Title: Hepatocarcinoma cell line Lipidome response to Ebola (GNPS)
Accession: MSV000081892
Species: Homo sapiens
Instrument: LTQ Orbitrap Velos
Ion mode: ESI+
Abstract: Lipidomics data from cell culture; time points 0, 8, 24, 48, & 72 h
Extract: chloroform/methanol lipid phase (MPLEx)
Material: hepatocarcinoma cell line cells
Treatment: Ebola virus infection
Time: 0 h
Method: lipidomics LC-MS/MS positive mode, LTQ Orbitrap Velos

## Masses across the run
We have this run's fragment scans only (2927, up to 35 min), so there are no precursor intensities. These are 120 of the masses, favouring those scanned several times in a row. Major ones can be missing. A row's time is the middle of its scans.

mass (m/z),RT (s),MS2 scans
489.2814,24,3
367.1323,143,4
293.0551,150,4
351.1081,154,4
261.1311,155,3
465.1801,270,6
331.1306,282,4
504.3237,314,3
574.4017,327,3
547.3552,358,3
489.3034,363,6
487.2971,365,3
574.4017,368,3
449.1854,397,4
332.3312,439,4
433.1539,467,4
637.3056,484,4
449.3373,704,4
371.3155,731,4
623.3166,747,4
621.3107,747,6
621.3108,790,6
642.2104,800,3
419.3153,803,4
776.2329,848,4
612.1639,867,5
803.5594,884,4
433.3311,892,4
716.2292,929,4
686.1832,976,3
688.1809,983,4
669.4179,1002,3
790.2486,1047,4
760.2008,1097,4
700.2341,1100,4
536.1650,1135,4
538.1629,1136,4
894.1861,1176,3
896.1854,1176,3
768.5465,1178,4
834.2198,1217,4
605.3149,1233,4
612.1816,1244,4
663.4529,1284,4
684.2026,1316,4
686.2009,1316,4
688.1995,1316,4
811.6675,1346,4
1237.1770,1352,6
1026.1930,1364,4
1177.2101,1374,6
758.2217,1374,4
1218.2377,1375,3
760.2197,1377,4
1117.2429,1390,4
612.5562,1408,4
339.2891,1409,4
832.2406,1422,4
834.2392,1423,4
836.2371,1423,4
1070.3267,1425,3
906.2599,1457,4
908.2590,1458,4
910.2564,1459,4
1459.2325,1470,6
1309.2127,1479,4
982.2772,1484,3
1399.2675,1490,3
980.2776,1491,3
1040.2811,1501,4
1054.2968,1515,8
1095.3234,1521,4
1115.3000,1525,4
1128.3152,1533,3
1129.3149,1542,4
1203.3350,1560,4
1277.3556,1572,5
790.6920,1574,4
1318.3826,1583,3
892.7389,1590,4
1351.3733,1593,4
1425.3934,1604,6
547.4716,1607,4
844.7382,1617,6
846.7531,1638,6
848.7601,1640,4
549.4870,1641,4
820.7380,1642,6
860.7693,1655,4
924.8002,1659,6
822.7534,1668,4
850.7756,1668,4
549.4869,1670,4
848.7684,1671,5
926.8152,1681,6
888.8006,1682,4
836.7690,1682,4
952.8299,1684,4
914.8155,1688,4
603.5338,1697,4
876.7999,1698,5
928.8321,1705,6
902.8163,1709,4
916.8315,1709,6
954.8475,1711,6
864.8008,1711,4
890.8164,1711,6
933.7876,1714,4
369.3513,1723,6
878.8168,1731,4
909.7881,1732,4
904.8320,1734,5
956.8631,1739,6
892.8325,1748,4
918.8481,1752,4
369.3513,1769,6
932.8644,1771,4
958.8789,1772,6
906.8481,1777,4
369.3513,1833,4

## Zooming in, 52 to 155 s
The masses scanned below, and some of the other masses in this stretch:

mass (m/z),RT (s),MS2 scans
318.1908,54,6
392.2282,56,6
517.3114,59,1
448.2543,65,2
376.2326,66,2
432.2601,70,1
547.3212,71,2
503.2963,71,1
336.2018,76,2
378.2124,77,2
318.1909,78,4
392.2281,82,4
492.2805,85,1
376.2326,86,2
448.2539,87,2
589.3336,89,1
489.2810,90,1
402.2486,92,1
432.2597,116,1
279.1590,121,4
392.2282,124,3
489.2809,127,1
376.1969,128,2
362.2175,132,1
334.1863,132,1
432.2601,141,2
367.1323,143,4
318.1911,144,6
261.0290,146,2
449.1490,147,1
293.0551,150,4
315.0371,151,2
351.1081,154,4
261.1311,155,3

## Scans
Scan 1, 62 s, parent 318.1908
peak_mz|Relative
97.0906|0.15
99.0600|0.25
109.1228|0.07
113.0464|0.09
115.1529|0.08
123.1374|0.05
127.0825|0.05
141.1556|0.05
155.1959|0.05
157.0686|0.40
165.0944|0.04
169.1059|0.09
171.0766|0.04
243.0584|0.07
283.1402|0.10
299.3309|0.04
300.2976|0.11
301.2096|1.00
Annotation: Composition C15H28NO6+; not identified further. A better scan would help confirm this. Much of the strong signal is not assigned to this ion.

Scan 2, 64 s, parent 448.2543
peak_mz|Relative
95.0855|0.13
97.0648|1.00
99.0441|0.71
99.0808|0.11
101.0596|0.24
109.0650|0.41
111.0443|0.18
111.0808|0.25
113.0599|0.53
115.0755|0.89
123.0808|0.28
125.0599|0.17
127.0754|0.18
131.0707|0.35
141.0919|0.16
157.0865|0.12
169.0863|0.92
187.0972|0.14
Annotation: Tentative composition C21H38NO9+.
Peak formulas, by exact mass:
m/z 187.0972 C9H15O4+
m/z 169.0863 C9H13O3+
m/z 157.0865 C8H13O3+
m/z 141.0919 C8H13O2+
m/z 131.0707 C6H11O3+
m/z 127.0754 C7H11O2+
m/z 125.0599 C7H9O2+
m/z 123.0808 C8H11O+
m/z 115.0755 C6H11O2+
m/z 113.0599 C6H9O2+
m/z 111.0808 C7H11O+
m/z 111.0443 C6H7O2+
m/z 109.0650 C7H9O+
m/z 101.0596 C5H9O2+
m/z 99.0808 C6H11O+
m/z 99.0441 C5H7O2+
m/z 97.0648 C6H9O+
m/z 95.0855 C7H11+

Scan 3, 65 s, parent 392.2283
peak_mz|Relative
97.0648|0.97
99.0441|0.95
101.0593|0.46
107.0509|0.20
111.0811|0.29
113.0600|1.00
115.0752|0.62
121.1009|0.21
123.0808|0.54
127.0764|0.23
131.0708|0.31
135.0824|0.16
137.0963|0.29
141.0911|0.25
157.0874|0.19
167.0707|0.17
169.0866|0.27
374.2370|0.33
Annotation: Tentative composition C18H34NO8+.
Peak formulas, by exact mass:
m/z 169.0866 C9H13O3+
m/z 167.0707 C9H11O3+
m/z 141.0911 C8H13O2+
m/z 137.0963 C9H13O+
m/z 131.0708 C6H11O3+
m/z 127.0764 C7H11O2+
m/z 123.0808 C8H11O+
m/z 121.1009 C9H13+
m/z 115.0752 C6H11O2+
m/z 113.0600 C6H9O2+
m/z 111.0811 C7H11O+
m/z 101.0593 C5H9O2+
m/z 99.0441 C5H7O2+
m/z 97.0648 C6H9O+

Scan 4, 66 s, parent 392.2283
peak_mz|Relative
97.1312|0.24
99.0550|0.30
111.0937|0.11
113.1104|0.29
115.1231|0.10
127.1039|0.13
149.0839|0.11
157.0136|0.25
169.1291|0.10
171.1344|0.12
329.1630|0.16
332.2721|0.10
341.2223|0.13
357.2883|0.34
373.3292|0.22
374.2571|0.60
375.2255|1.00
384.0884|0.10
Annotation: Low-mass fragments fit 157.0136 C6H5O5+, 115.1231 C6H15N2+, 99.0550 C4H7N2O+. No formula scored well. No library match.

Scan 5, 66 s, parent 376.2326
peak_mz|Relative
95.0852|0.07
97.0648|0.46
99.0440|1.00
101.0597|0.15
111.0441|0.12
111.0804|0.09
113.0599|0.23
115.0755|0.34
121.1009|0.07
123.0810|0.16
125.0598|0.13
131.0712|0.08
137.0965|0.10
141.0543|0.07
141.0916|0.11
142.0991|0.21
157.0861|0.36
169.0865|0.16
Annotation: Tentative formulas, best first: C18H34NO7+ 0.87. If C18H34NO7+: fragment formulas: 169.0865 C9H13O3+, 157.0861 C8H13O3+, 141.0916 C8H13O2+, 141.0543 C7H9O3+, 137.0965 C9H13O+, 131.0712 C6H11O3+, 125.0598 C7H9O2+, 123.0810 C8H11O+, 121.1009 C9H13+, 115.0755 C6H11O2+, 113.0599 C6H9O2+, 111.0804 C7H11O+, 111.0441 C6H7O2+, 101.0597 C5H9O2+, 99.0440 C5H7O2+, 97.0648 C6H9O+, 95.0852 C7H11+. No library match.

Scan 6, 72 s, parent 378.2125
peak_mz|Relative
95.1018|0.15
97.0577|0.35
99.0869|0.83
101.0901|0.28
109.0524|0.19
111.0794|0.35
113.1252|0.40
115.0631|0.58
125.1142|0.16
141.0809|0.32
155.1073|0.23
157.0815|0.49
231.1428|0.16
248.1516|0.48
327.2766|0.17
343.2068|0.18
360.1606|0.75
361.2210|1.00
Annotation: Low-mass fragments fit 155.1073 C9H15O2+. No formula scored well. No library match.

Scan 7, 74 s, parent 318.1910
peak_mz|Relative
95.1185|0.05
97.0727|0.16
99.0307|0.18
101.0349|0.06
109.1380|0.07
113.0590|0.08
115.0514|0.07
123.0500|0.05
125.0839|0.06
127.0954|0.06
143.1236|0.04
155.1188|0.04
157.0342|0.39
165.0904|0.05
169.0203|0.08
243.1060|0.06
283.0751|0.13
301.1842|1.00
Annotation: Composition C15H28NO6+; not identified further. A better scan would help confirm this. Much of the strong signal is not assigned to this ion.

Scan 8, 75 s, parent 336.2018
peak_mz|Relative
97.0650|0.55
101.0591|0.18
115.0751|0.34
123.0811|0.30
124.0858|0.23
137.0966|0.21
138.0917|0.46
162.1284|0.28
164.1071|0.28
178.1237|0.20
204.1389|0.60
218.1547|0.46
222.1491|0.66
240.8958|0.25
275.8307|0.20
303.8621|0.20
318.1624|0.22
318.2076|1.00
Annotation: Tentative composition C15H30NO7+. This ion alone may not settle the call.
Peak formulas, by exact mass:
m/z 222.1491 C13H20NO2+
m/z 218.1547 C14H20NO+
m/z 204.1389 C13H18NO+
m/z 178.1237 C11H16NO+
m/z 164.1071 C10H14NO+
m/z 162.1284 C11H16N+
m/z 138.0917 C8H12NO+
m/z 137.0966 C9H13O+
m/z 123.0811 C8H11O+
m/z 115.0751 C6H11O2+
m/z 101.0591 C5H9O2+
m/z 97.0650 C6H9O+

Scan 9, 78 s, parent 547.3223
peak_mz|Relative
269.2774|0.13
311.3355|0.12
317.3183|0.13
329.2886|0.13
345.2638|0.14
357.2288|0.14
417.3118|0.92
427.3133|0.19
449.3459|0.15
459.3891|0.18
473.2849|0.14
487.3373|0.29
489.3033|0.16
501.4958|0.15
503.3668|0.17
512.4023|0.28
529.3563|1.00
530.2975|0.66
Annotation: Neutral losses: NH3 to 530.2975, H3PO4 to 449.3459. No formula scored well. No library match.

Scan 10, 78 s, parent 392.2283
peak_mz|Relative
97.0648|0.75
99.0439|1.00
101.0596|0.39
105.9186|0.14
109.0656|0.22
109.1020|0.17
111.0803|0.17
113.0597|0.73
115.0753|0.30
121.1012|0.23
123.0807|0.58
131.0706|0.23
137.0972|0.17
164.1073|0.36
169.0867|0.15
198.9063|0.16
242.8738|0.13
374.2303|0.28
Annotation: Tentative composition C18H34NO8+.
Peak formulas, by exact mass:
m/z 169.0867 C9H13O3+
m/z 164.1073 C10H14NO+
m/z 137.0972 C9H13O+
m/z 131.0706 C6H11O3+
m/z 123.0807 C8H11O+
m/z 121.1012 C9H13+
m/z 115.0753 C6H11O2+
m/z 113.0597 C6H9O2+
m/z 111.0803 C7H11O+
m/z 109.1020 C8H13+
m/z 109.0656 C7H9O+
m/z 101.0596 C5H9O2+
m/z 99.0439 C5H7O2+
m/z 97.0648 C6H9O+

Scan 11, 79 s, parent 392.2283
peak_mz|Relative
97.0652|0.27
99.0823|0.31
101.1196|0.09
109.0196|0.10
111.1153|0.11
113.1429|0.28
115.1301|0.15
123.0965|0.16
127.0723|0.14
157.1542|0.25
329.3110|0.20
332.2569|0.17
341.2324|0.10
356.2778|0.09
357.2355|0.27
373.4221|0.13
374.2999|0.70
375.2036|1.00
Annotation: Neutral losses: NH3 to 375.2036. Low-mass fragments fit 97.0652 C6H9O+. No formula scored well. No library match.

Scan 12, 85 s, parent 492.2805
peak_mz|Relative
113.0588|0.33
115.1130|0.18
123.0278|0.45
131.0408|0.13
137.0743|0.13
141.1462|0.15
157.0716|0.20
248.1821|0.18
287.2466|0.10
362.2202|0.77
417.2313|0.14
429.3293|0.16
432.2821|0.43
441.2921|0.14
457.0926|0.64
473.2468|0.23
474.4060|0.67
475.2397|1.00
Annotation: Composition C23H42NO10+; not identified further. A better scan would help confirm this.

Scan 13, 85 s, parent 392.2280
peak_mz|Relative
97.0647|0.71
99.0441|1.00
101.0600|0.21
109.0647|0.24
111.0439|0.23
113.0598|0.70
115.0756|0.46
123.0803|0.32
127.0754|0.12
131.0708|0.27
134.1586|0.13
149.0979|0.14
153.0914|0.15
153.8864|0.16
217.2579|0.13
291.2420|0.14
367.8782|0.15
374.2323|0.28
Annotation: Tentative composition C18H34NO8+.
Peak formulas, by exact mass:
m/z 153.0914 C9H13O2+
m/z 131.0708 C6H11O3+
m/z 127.0754 C7H11O2+
m/z 123.0803 C8H11O+
m/z 115.0756 C6H11O2+
m/z 113.0598 C6H9O2+
m/z 111.0439 C6H7O2+
m/z 109.0647 C7H9O+
m/z 101.0600 C5H9O2+
m/z 99.0441 C5H7O2+
m/z 97.0647 C6H9O+

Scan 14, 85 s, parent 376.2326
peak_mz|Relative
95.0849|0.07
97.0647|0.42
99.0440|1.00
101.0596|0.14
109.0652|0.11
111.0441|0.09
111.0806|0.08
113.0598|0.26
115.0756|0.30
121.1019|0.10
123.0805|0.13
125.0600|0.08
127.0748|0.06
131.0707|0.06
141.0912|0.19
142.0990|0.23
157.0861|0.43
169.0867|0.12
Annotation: Tentative formulas, best first: C18H34NO7+ 0.88. If C18H34NO7+: fragment formulas: 169.0867 C9H13O3+, 157.0861 C8H13O3+, 141.0912 C8H13O2+, 131.0707 C6H11O3+, 127.0748 C7H11O2+, 125.0600 C7H9O2+, 123.0805 C8H11O+, 121.1019 C9H13+, 115.0756 C6H11O2+, 113.0598 C6H9O2+, 111.0806 C7H11O+, 111.0441 C6H7O2+, 109.0652 C7H9O+, 101.0596 C5H9O2+, 99.0440 C5H7O2+, 97.0647 C6H9O+, 95.0849 C7H11+. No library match.

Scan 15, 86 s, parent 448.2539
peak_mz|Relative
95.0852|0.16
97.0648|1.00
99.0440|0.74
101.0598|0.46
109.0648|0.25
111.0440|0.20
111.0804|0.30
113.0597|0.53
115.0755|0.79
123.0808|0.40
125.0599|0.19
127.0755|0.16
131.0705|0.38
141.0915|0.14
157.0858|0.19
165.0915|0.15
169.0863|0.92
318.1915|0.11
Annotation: Tentative composition C21H38NO9+.
Peak formulas, by exact mass:
m/z 318.1915 C15H28NO6+
m/z 169.0863 C9H13O3+
m/z 165.0915 C10H13O2+
m/z 157.0858 C8H13O3+
m/z 141.0915 C8H13O2+
m/z 131.0705 C6H11O3+
m/z 127.0755 C7H11O2+
m/z 125.0599 C7H9O2+
m/z 123.0808 C8H11O+
m/z 115.0755 C6H11O2+
m/z 113.0597 C6H9O2+
m/z 111.0804 C7H11O+
m/z 111.0440 C6H7O2+
m/z 109.0648 C7H9O+
m/z 101.0598 C5H9O2+
m/z 99.0440 C5H7O2+
m/z 97.0648 C6H9O+
m/z 95.0852 C7H11+

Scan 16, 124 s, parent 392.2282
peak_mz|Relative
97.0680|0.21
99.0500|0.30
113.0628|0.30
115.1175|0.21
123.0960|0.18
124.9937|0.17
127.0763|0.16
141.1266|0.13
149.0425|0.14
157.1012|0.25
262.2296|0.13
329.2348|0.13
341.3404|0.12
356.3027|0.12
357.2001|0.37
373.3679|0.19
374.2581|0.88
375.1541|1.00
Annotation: Low-mass fragments fit 157.1012 C12H13+. No formula scored well. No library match.

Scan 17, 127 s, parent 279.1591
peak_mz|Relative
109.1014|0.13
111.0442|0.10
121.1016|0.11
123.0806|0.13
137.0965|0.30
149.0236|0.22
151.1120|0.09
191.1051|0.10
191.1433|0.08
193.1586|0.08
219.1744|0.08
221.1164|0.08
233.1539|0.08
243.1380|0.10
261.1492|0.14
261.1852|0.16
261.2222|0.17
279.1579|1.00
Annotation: C16H23O4+; most likely C16H22O4 as [M+H]+. No structure assigned.
Ranked candidates for C16H22O4 [M+H]+:
0.10 Dibutyl phthalate, CCCCOC(=O)c1ccccc1C(=O)OCCCC
0.90 other
Peak formulas, by exact mass:
m/z 279.1579 C16H23O4+ precursor
m/z 261.1492 C16H21O3+ (H2O lost)
m/z 243.1380 C16H19O2+ (2 H2O lost)
m/z 233.1539 C15H21O2+ (CH2O2 lost)
m/z 193.1586 C13H21O+ (C3H2O3 lost)
m/z 191.1433 C13H19O+ (C3H4O3 lost)
m/z 151.1120 C10H15O+
m/z 149.0236 C8H5O3+
m/z 137.0965 C9H13O+
m/z 123.0806 C8H11O+
m/z 121.1016 C9H13+
m/z 111.0442 C6H7O2+
m/z 109.1014 C8H13+

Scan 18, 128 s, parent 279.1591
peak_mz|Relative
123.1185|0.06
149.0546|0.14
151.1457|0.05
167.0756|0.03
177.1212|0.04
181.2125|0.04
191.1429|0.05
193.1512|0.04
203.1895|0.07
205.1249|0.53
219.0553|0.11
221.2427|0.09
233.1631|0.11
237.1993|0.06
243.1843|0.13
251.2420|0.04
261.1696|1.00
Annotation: Composition C16H23O4+; not identified further. A better scan would help confirm this. Much of the strong signal is not assigned to this ion.

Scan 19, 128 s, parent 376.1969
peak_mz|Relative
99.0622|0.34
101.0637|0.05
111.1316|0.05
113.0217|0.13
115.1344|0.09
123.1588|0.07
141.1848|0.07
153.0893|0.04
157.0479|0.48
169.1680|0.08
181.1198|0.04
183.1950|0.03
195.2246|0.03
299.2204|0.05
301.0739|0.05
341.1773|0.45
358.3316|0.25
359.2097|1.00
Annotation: Composition C17H30NO8+; not identified further. A better scan would help confirm this. Much of the strong signal is not assigned to this ion.

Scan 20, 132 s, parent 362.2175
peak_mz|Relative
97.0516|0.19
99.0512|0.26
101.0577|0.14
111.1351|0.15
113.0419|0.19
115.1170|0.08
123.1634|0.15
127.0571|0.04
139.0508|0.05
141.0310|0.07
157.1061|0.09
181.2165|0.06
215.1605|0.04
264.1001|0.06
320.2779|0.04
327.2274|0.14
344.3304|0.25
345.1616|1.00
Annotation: Composition C17H32NO7+; not identified further. A better scan would help confirm this. Much of the strong signal is not assigned to this ion.

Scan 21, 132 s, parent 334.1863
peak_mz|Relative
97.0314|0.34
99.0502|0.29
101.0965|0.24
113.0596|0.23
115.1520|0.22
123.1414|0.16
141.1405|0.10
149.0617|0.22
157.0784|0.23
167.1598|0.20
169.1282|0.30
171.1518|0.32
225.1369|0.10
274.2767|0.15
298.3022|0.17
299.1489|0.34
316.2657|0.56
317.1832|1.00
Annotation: Neutral losses: H2O + NH3 to 299.1489. Low-mass fragments fit 113.0596 C6H9O2+, 101.0965 C6H13O+. No formula scored well. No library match.

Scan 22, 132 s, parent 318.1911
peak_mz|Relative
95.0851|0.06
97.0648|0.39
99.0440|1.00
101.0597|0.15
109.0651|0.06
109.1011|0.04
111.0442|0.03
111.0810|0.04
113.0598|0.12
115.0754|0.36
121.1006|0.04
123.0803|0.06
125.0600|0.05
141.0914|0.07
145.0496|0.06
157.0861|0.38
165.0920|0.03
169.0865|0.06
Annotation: C15H28NO6+; most likely C15H24O6 as [M+NH4]+. No structure assigned.
Ranked candidates for C15H24O6 [M+NH4]+:
0.11 CC=COC1C(C2COC(C)(C)O2)OC2OC(C)(C)OC21
0.89 other
Peak formulas, by exact mass:
m/z 169.0865 C9H13O3+
m/z 157.0861 C8H13O3+
m/z 145.0496 C6H9O4+
m/z 141.0914 C8H13O2+
m/z 125.0600 C7H9O2+
m/z 123.0803 C8H11O+
m/z 115.0754 C6H11O2+
m/z 113.0598 C6H9O2+
m/z 109.1011 C8H13+
m/z 109.0651 C7H9O+
m/z 101.0597 C5H9O2+
m/z 99.0440 C5H7O2+
m/z 97.0648 C6H9O+
m/z 95.0851 C7H11+

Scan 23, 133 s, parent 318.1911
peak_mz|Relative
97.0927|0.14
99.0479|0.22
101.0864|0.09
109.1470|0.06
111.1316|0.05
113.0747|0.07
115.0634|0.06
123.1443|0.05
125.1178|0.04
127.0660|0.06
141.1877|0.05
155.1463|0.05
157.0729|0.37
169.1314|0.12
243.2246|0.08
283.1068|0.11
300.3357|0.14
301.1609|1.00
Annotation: Composition C15H28NO6+; not identified further. A better scan would help confirm this.

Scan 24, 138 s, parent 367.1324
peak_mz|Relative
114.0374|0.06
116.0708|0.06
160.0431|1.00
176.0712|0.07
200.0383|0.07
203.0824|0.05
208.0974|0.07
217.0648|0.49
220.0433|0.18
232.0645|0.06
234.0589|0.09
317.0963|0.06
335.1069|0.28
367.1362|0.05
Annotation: [M+H]+ of C17H22N2O5S, probably COC(=O)C(NC(=O)Cc1ccccc1)C1NC(C(=O)O)C(C)(C)S1. Class: Carboxylic acids and derivatives.
Ranked candidates for C17H22N2O5S [M+H]+:
0.72 COC(=O)C(NC(=O)Cc1ccccc1)C1NC(C(=O)O)C(C)(C)S1
0.28 other
Peak formulas, by exact mass:
m/z 367.1362 C17H23N2O5S+ precursor
m/z 335.1069 C16H19N2O4S+ (CH4O lost)
m/z 317.0963 C16H17N2O3S+
m/z 234.0589 C12H12NO2S+
m/z 232.0645 C9H14NO4S+ from *C(C(=O)OC)C1NC(C(=O)O)C(C)(C)S1
m/z 220.0433 C11H10NO2S+
m/z 208.0974 C11H14NO3+ from *C(NC(=O)Cc1ccccc1)C(=O)OC
m/z 203.0824 C11H11N2O2+
m/z 200.0383 C8H10NO3S+
m/z 176.0712 C10H10NO2+
m/z 160.0431 C6H10NO2S+ from *C1NC(C(=O)O)C(C)(C)S1
m/z 116.0708 C5H10NO2+
m/z 114.0374 C5H8NS+

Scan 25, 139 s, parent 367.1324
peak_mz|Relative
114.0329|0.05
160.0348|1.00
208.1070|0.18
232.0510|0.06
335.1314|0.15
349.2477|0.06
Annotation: Tentatively COC(=O)C(NC(=O)Cc1ccccc1)C1NC(C(=O)O)C(C)(C)S1 (C17H22N2O5S, [M+H]+). A better scan would help confirm this.
Ranked candidates for C17H22N2O5S [M+H]+:
0.67 COC(=O)C(NC(=O)Cc1ccccc1)C1NC(C(=O)O)C(C)(C)S1
0.33 other
Peak formulas, by exact mass:
m/z 160.0348 C10H8S+•

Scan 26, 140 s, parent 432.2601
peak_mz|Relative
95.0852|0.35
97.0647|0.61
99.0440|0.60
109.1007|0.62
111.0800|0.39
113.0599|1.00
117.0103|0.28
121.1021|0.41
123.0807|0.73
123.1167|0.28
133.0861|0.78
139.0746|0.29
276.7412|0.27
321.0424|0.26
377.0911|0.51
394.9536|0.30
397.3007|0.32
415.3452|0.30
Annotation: Low-mass fragments fit 133.0861 C6H13O3+, 123.1167 C9H15+, 123.0807 C8H11O+, 113.0599 C6H9O2+, 99.0440 C5H7O2+, 97.0647 C6H9O+, 95.0852 C7H11+. No formula scored well. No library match.

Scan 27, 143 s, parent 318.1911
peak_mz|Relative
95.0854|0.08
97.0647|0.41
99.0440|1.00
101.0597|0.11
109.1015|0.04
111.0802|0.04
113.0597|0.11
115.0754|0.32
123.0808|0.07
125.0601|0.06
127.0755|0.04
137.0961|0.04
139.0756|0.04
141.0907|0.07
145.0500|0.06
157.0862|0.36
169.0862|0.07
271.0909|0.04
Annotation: C15H28NO6+; most likely C15H24O6 as [M+NH4]+. No structure assigned.
Ranked candidates for C15H24O6 [M+NH4]+:
0.11 CC=COC1C(C2COC(C)(C)O2)OC2OC(C)(C)OC21
0.89 other
Peak formulas, by exact mass:
m/z 169.0862 C9H13O3+
m/z 157.0862 C8H13O3+
m/z 145.0500 C6H9O4+
m/z 141.0907 C8H13O2+
m/z 127.0755 C7H11O2+
m/z 125.0601 C7H9O2+
m/z 123.0808 C8H11O+
m/z 115.0754 C6H11O2+
m/z 113.0597 C6H9O2+
m/z 109.1015 C8H13+
m/z 101.0597 C5H9O2+
m/z 99.0440 C5H7O2+
m/z 97.0647 C6H9O+
m/z 95.0854 C7H11+

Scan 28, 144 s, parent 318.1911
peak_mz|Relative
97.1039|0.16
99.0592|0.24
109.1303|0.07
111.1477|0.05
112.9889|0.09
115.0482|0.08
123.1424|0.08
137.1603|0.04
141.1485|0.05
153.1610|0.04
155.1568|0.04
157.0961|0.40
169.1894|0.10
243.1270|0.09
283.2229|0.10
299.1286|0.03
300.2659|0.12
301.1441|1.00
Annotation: Composition C15H28NO6+; not identified further. A better scan would help confirm this. Much of the strong signal is not assigned to this ion.

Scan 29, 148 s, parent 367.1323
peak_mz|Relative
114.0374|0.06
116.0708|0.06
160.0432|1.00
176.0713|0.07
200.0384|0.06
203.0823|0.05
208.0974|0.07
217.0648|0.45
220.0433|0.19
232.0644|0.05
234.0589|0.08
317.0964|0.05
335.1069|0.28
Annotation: [M+H]+ of C17H22N2O5S, probably COC(=O)C(NC(=O)Cc1ccccc1)C1NC(C(=O)O)C(C)(C)S1. Class: Carboxylic acids and derivatives.
Ranked candidates for C17H22N2O5S [M+H]+:
0.72 COC(=O)C(NC(=O)Cc1ccccc1)C1NC(C(=O)O)C(C)(C)S1
0.28 other
Peak formulas, by exact mass:
m/z 335.1069 C16H19N2O4S+ (CH4O lost)
m/z 317.0964 C16H17N2O3S+
m/z 234.0589 C12H12NO2S+
m/z 232.0644 C9H14NO4S+ from *C(C(=O)OC)C1NC(C(=O)O)C(C)(C)S1
m/z 220.0433 C11H10NO2S+
m/z 208.0974 C11H14NO3+ from *C(NC(=O)Cc1ccccc1)C(=O)OC
m/z 203.0823 C11H11N2O2+
m/z 200.0384 C8H10NO3S+
m/z 176.0713 C10H10NO2+
m/z 160.0432 C6H10NO2S+ from *C1NC(C(=O)O)C(C)(C)S1
m/z 116.0708 C5H10NO2+
m/z 114.0374 C5H8NS+

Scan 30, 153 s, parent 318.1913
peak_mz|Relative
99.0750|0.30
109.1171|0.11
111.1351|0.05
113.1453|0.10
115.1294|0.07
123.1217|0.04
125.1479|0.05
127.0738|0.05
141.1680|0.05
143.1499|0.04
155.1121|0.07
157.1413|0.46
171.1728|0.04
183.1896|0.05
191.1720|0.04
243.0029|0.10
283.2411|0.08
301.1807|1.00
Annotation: Composition C15H28NO6+; not identified further. A better scan would help confirm this. Much of the strong signal is not assigned to this ion.

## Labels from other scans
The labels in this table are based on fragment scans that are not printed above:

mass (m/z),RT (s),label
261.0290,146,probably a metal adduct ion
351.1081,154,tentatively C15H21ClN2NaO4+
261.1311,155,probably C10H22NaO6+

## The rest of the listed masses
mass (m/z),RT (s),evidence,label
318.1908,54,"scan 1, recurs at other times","probably C15H28NO6+ (the spectrum may be mixed) (perhaps background, or a peak's tail)"
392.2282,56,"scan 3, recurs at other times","tentatively C18H34NO8+ (perhaps background, or a peak's tail)"
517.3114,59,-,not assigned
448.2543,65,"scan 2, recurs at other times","tentatively C21H38NO9+ (perhaps background, or a peak's tail)"
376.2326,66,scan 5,not assigned
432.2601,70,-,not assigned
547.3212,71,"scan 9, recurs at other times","not assigned (perhaps background, or a peak's tail)"
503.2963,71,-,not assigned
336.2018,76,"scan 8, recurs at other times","tentatively C15H30NO7+ (perhaps background, or a peak's tail)"
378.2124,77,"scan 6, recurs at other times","not assigned (perhaps background, or a peak's tail)"
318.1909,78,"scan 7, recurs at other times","probably C15H28NO6+ (the spectrum may be mixed) (perhaps background, or a peak's tail)"
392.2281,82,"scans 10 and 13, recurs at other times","tentatively C18H34NO8+ (perhaps background, or a peak's tail)"
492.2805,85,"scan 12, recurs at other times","probably C23H42NO10+ (perhaps background, or a peak's tail)"
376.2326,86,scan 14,not assigned
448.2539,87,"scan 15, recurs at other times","tentatively C21H38NO9+ (perhaps background, or a peak's tail)"
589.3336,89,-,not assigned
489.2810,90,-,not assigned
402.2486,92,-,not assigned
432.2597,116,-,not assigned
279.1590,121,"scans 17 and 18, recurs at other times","probably C16H22O4 [M+H]+ (perhaps background, or a peak's tail)"
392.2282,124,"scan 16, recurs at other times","not assigned (perhaps background, or a peak's tail)"
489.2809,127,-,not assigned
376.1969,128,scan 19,probably C17H30NO8+ (the spectrum may be mixed)
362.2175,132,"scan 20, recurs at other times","probably C17H32NO7+ (the spectrum may be mixed) (perhaps background, or a peak's tail)"
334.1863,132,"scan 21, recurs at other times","not assigned (perhaps background, or a peak's tail)"
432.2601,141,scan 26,not assigned
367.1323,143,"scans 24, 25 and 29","likely COC(=O)C(NC(=O)Cc1ccccc1)C1NC(C(=O)O)C(C)(C)S1, C17H22N2O5S [M+H]+"
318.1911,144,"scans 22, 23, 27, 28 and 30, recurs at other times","probably C15H24O6 [M+NH4]+ (perhaps background, or a peak's tail)"
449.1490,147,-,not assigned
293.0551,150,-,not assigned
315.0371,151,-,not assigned